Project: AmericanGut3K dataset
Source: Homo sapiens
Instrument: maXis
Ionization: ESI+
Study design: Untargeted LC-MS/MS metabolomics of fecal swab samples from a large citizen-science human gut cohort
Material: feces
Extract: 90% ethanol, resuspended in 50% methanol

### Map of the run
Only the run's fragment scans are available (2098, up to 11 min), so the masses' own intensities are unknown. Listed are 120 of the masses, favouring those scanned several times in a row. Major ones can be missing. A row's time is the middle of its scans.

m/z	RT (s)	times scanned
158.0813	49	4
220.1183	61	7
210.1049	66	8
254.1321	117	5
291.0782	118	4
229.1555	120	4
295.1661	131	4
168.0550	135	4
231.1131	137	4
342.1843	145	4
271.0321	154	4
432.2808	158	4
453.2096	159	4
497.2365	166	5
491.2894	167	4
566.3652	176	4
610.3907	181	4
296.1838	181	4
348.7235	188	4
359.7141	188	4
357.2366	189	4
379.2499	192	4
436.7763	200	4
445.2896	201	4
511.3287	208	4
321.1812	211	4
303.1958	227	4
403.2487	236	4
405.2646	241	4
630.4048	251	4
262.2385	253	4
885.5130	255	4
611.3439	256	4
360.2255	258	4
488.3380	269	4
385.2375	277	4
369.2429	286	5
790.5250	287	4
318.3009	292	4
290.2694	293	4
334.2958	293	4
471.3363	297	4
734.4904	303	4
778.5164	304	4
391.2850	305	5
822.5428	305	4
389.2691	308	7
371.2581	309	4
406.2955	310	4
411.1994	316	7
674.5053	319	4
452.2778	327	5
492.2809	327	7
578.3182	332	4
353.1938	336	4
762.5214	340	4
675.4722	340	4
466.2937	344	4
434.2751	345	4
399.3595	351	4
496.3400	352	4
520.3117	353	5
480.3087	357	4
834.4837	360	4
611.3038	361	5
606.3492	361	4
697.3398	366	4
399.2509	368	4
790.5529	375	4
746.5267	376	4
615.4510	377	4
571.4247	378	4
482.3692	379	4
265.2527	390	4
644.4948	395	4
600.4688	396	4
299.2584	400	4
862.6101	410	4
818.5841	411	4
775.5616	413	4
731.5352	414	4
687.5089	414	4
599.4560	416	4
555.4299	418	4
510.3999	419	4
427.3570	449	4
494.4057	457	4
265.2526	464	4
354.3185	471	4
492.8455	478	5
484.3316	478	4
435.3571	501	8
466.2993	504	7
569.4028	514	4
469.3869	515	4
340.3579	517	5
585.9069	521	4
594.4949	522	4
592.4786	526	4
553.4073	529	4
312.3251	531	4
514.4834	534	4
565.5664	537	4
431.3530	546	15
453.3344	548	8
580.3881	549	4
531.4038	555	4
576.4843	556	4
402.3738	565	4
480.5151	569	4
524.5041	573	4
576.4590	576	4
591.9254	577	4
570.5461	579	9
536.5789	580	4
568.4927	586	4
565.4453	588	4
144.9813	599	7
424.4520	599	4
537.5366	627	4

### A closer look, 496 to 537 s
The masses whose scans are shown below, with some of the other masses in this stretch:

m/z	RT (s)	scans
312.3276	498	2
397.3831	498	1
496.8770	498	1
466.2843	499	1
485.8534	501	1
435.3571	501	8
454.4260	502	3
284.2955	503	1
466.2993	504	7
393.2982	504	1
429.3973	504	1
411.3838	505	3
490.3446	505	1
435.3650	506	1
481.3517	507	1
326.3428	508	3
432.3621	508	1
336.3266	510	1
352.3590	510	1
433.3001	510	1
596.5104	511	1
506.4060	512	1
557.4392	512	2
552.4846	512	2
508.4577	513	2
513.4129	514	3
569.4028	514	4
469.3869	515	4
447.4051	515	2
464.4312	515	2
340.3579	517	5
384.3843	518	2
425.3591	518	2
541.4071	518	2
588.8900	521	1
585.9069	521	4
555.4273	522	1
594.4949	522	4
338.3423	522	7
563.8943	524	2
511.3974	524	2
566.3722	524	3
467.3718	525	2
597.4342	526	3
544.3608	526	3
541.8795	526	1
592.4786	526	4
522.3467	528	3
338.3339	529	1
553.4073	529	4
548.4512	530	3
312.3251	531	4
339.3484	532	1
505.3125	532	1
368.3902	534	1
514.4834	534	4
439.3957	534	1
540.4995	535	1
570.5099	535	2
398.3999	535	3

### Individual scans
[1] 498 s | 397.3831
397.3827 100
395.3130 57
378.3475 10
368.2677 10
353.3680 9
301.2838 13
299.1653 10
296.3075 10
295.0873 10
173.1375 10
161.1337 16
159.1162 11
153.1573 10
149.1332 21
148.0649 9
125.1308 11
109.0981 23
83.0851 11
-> The ion is C29H49+. This scan alone may not settle the call.

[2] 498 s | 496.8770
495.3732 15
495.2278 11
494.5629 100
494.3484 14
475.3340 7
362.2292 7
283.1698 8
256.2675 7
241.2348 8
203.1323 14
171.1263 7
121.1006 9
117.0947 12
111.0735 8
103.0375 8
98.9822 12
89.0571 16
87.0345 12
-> Low-mass fragments fit 121.1006 C9H13+. No confident formula. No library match.

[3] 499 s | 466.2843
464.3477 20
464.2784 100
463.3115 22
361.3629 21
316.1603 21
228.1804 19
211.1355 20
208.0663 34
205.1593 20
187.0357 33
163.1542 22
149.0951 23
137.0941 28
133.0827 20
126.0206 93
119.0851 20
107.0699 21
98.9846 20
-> Low-mass fragments fit 163.1542 C6H19N4O+, 119.0851 C9H11+, 107.0699 C4H11O3+. No confident formula. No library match.

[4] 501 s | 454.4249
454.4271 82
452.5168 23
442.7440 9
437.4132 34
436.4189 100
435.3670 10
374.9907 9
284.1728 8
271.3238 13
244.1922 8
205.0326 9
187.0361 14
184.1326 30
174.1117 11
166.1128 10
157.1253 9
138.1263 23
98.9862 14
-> Tentative composition C28H56NO3+.

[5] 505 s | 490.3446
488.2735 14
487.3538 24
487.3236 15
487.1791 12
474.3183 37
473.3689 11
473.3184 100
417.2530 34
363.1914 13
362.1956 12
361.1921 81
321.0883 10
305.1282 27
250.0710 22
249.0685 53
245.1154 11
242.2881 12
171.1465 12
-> Tentative composition C31H44N3O2+. This scan alone may not settle the call.

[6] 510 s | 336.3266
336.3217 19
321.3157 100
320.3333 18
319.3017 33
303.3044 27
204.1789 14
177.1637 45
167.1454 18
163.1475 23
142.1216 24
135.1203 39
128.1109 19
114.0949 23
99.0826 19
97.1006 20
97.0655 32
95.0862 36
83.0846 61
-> The ion is C22H42NO+.

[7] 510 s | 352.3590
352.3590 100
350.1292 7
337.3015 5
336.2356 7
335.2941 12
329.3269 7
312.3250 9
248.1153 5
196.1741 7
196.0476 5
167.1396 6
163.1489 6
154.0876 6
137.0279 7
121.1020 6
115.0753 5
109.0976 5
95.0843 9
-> Tentative composition C23H46NO+. This scan alone may not settle the call.

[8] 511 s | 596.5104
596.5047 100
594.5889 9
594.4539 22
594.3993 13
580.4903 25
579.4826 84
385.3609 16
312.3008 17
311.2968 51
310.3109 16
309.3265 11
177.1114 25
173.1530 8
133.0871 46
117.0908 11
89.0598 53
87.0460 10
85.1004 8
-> Tentative composition C32H70NO8+. (p = 0.58).
Ranked candidates for C32H66O8 [M+NH4]+:
  37% CCCCCCCCCCCCCCCCCCOCCOCCOCCOCCOCCOCCOCCO
  63% other
Fragment ions:
  m/z 596.5047 C32H70NO8+ (precursor)
  m/z 579.4826 C32H67O8+
  m/z 310.3109 C20H40NO+
  m/z 173.1530 C10H21O2+
  m/z 117.0908 C6H13O2+
  m/z 85.1004 C6H13+

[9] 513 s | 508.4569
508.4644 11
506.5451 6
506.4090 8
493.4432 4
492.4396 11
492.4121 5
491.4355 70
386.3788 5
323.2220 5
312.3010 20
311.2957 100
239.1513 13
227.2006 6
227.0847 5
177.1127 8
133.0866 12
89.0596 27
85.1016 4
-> C28H62NO6+; most likely C28H58O6 as [M+NH4]+. No structure assigned.

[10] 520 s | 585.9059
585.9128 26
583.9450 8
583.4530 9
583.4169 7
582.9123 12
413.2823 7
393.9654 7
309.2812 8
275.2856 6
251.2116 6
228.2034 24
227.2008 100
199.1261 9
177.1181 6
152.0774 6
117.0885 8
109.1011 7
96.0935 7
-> Low-mass fragments fit 109.1011 C8H13+. No confident formula. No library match.

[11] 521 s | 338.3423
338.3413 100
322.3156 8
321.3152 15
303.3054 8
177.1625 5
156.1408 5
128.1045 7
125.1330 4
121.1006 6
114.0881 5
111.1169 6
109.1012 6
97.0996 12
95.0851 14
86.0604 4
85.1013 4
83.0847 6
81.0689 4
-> C22H44NO+; most likely C22H43NO as [M+H]+. No structure assigned. (p = 0.94). Class: Fatty Acyls.
Fragment ions:
  m/z 338.3413 C22H44NO+ (precursor)
  m/z 321.3152 C22H41O+
  m/z 303.3054 C22H39+
  m/z 177.1625 C13H21+
  m/z 125.1330 C9H17+
  m/z 121.1006 C9H13+
  m/z 111.1169 C8H15+
  m/z 109.1012 C8H13+
  m/z 95.0851 C7H11+
  m/z 86.0604 C4H8NO+
  m/z 85.1013 C6H13+
  m/z 83.0847 C6H11+
  m/z 81.0689 C6H9+

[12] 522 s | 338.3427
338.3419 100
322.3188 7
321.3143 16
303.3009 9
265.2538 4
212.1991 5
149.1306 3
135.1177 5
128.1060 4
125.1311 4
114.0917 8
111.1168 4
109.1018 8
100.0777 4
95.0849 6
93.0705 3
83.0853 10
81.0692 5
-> C22H44NO+; most likely C22H43NO as [M+H]+. No structure assigned. (p = 0.96). Class: Fatty Acyls.
Fragment ions:
  m/z 338.3419 C22H44NO+ (precursor)
  m/z 321.3143 C22H41O+
  m/z 212.1991 C13H26NO+
  m/z 128.1060 C7H14NO+
  m/z 114.0917 C6H12NO+
  m/z 111.1168 C8H15+
  m/z 109.1018 C8H13+
  m/z 95.0849 C7H11+
  m/z 93.0705 C7H9+
  m/z 83.0853 C6H11+
  m/z 81.0692 C6H9+

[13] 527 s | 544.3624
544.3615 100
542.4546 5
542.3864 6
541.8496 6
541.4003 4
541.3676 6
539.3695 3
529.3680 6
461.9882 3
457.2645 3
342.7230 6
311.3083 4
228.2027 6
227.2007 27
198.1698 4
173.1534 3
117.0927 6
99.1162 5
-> Low-mass fragments fit 99.1162 C7H15+. No confident formula. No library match.

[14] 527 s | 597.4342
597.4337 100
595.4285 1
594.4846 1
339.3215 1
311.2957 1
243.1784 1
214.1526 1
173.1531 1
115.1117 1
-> Tentative composition C32H62NaO8+. This ion alone may not settle the call.

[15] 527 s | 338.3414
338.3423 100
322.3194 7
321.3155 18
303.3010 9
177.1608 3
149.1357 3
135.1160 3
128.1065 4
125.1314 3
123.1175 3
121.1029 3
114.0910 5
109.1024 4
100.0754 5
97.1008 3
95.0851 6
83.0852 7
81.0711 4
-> A weak lead: FA 22:1 amide, C22H43NO, [M+H]+. (p = 0.50).
Fragment ions:
  m/z 338.3423 C22H44NO+ (precursor)
  m/z 321.3155 C22H41O+
  m/z 135.1160 C10H15+
  m/z 128.1065 C7H14NO+
  m/z 125.1314 C9H17+
  m/z 123.1175 C9H15+
  m/z 114.0910 C6H12NO+
  m/z 100.0754 C5H10NO+
  m/z 97.1008 C7H13+
  m/z 95.0851 C7H11+
  m/z 83.0852 C6H11+

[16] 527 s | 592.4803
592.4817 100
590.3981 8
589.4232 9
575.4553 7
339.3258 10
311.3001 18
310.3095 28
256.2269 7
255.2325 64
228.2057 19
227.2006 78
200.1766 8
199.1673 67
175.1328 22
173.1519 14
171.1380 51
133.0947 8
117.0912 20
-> Low-mass fragments fit 171.1380 C10H19O2+, 117.0912 C6H13O2+. Tentative formulas, best first: C38H62N3O2+, score 0.19. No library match.

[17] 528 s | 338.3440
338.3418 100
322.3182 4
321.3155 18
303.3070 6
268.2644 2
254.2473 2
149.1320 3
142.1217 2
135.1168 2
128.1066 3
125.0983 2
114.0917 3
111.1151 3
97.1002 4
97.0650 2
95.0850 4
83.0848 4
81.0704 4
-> C22H44NO+; most likely C22H43NO as [M+H]+. No structure assigned. This scan alone may not settle the call. (p = 0.93).
Fragment ions:
  m/z 338.3418 C22H44NO+ (precursor)
  m/z 321.3155 C22H41O+
  m/z 268.2644 C17H34NO+
  m/z 254.2473 C16H32NO+
  m/z 149.1320 C11H17+
  m/z 142.1217 C8H16NO+
  m/z 135.1168 C10H15+
  m/z 128.1066 C7H14NO+
  m/z 114.0917 C6H12NO+
  m/z 97.1002 C7H13+
  m/z 97.0650 C6H9O+
  m/z 95.0850 C7H11+
  m/z 83.0848 C6H11+
  m/z 81.0704 C6H9+

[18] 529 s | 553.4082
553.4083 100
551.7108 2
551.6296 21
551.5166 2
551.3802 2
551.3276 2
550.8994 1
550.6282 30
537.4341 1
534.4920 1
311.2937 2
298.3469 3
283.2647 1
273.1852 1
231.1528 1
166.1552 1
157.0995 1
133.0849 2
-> Tentative composition C30H58NaO7+. This ion alone may not settle the call.

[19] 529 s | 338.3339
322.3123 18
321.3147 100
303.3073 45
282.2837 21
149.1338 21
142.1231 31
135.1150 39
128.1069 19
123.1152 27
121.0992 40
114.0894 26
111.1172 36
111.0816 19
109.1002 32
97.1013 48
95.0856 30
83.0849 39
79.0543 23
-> Low-mass fragments fit 111.1172 C8H15+, 109.1002 C8H13+, 97.1013 C7H13+, 95.0856 C7H11+, 83.0849 C6H11+, 79.0543 C6H7+. No confident formula. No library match.

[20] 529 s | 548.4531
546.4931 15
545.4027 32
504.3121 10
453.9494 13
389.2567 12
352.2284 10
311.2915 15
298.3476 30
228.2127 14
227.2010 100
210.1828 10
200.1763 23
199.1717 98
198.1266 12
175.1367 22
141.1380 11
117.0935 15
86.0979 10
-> Tentative composition C30H62NO7+.

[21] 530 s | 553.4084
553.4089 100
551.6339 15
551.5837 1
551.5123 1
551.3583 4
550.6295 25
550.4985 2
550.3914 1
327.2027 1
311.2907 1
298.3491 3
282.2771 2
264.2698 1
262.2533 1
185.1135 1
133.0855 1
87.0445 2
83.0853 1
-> Tentative composition C30H58NaO7+. This ion alone may not settle the call.

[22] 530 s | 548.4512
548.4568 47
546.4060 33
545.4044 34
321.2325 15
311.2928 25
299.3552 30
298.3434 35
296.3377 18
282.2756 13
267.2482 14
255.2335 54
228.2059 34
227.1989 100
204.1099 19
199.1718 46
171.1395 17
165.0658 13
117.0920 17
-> Tentative composition C30H62NO7+. This scan alone may not settle the call. Much of the strong signal is not assigned to this ion.

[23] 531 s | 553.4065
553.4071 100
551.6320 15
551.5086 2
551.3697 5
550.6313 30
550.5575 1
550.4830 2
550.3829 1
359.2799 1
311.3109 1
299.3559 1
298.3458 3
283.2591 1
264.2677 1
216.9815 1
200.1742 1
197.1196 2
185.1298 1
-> Tentative composition C30H58NaO7+. This ion alone may not settle the call.

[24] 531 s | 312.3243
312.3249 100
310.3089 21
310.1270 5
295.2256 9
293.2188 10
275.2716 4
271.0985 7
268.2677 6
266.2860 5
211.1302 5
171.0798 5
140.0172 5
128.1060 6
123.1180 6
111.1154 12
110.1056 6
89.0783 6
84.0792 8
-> Tentative composition C20H42NO+. This scan alone may not settle the call.

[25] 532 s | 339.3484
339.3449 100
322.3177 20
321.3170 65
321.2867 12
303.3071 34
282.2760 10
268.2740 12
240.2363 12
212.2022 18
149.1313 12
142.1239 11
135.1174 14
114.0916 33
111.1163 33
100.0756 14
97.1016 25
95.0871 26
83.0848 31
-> Low-mass fragments fit 135.1174 C10H15+, 114.0916 C6H12NO+, 111.1163 C8H15+, 97.1016 C7H13+, 83.0848 C6H11+. No confident formula. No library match.

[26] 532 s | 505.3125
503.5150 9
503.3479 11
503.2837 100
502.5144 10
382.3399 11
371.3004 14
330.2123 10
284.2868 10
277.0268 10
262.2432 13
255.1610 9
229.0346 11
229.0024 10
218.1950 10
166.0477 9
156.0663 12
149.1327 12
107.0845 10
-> Low-mass fragments fit 149.1327 C11H17+, 107.0845 C8H11+. No confident formula. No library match.

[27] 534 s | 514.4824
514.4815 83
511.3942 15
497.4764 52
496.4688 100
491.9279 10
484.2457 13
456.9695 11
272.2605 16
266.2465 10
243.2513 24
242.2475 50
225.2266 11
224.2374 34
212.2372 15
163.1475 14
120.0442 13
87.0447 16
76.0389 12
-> A weak lead: Cer 31:0;O3, C31H63NO4, [M+H]+. (p = 0.50).
Fragment ions:
  m/z 514.4815 C31H64NO4+ (precursor)
  m/z 496.4688 C31H62NO3+
  m/z 266.2465 C17H32NO+
  m/z 242.2475 C15H32NO+
  m/z 224.2374 C15H30N+
  m/z 212.2372 C14H30N+
  m/z 163.1475 C12H19+
  m/z 87.0447 C4H7O2+
  m/z 76.0389 C2H6NO2+

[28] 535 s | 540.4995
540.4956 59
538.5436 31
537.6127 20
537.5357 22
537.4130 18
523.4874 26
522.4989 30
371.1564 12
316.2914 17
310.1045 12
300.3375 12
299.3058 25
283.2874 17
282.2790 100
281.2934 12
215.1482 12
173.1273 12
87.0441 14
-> Tentative composition C33H66NO4+. Much of the strong signal is not assigned to this ion.

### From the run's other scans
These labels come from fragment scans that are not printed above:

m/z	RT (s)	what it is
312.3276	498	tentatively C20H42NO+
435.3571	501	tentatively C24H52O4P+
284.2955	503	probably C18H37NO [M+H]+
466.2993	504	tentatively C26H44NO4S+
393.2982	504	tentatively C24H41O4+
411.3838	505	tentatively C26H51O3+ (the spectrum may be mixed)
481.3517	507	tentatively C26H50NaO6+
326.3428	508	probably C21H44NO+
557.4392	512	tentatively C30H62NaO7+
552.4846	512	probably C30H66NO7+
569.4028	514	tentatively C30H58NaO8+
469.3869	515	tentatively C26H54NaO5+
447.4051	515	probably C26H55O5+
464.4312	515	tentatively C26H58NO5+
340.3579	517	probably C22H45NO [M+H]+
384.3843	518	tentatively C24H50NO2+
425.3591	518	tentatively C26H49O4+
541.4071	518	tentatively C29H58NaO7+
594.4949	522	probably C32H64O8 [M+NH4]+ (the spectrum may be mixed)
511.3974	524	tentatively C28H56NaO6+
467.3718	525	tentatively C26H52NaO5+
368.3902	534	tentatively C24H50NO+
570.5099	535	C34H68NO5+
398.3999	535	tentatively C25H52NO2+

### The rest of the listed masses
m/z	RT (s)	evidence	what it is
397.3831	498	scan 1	probably C29H49+
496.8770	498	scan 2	unknown
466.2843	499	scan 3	unknown
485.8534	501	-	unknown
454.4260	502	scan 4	tentatively C28H56NO3+
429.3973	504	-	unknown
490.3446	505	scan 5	tentatively C31H44N3O2+
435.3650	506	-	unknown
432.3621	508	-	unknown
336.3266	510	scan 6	probably C22H42NO+
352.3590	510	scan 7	tentatively C23H46NO+
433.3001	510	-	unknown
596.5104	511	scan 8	tentatively C32H70NO8+
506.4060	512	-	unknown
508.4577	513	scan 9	probably C28H58O6 [M+NH4]+
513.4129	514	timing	probably [M+Na]+ of the molecule that gives 508.4577 (C28H58O6)
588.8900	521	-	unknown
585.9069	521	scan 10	unknown
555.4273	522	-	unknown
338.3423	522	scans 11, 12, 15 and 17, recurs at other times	tentatively FA 22:1 amide, C22H43NO [M+H]+, usually a lab contaminant (perhaps background, or a peak's tail)
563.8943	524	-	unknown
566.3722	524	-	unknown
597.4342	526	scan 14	tentatively C32H62NaO8+
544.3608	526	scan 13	unknown
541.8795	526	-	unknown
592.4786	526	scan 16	unknown
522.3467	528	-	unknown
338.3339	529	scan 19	unknown
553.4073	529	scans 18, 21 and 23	tentatively C30H58NaO7+
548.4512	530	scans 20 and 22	tentatively C30H62NO7+
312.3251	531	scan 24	tentatively C20H42NO+
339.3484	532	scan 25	unknown
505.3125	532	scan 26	unknown
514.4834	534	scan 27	tentatively Cer 31:0;O3, C31H63NO4 [M+H]+
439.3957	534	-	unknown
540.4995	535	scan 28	tentatively C33H66NO4+ (the spectrum may be mixed)

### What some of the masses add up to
- At 513 s, 2 masses probably come from one molecule, C28H58O6: 508.4577 [M+NH4]+ and 513.4129 [M+Na]+.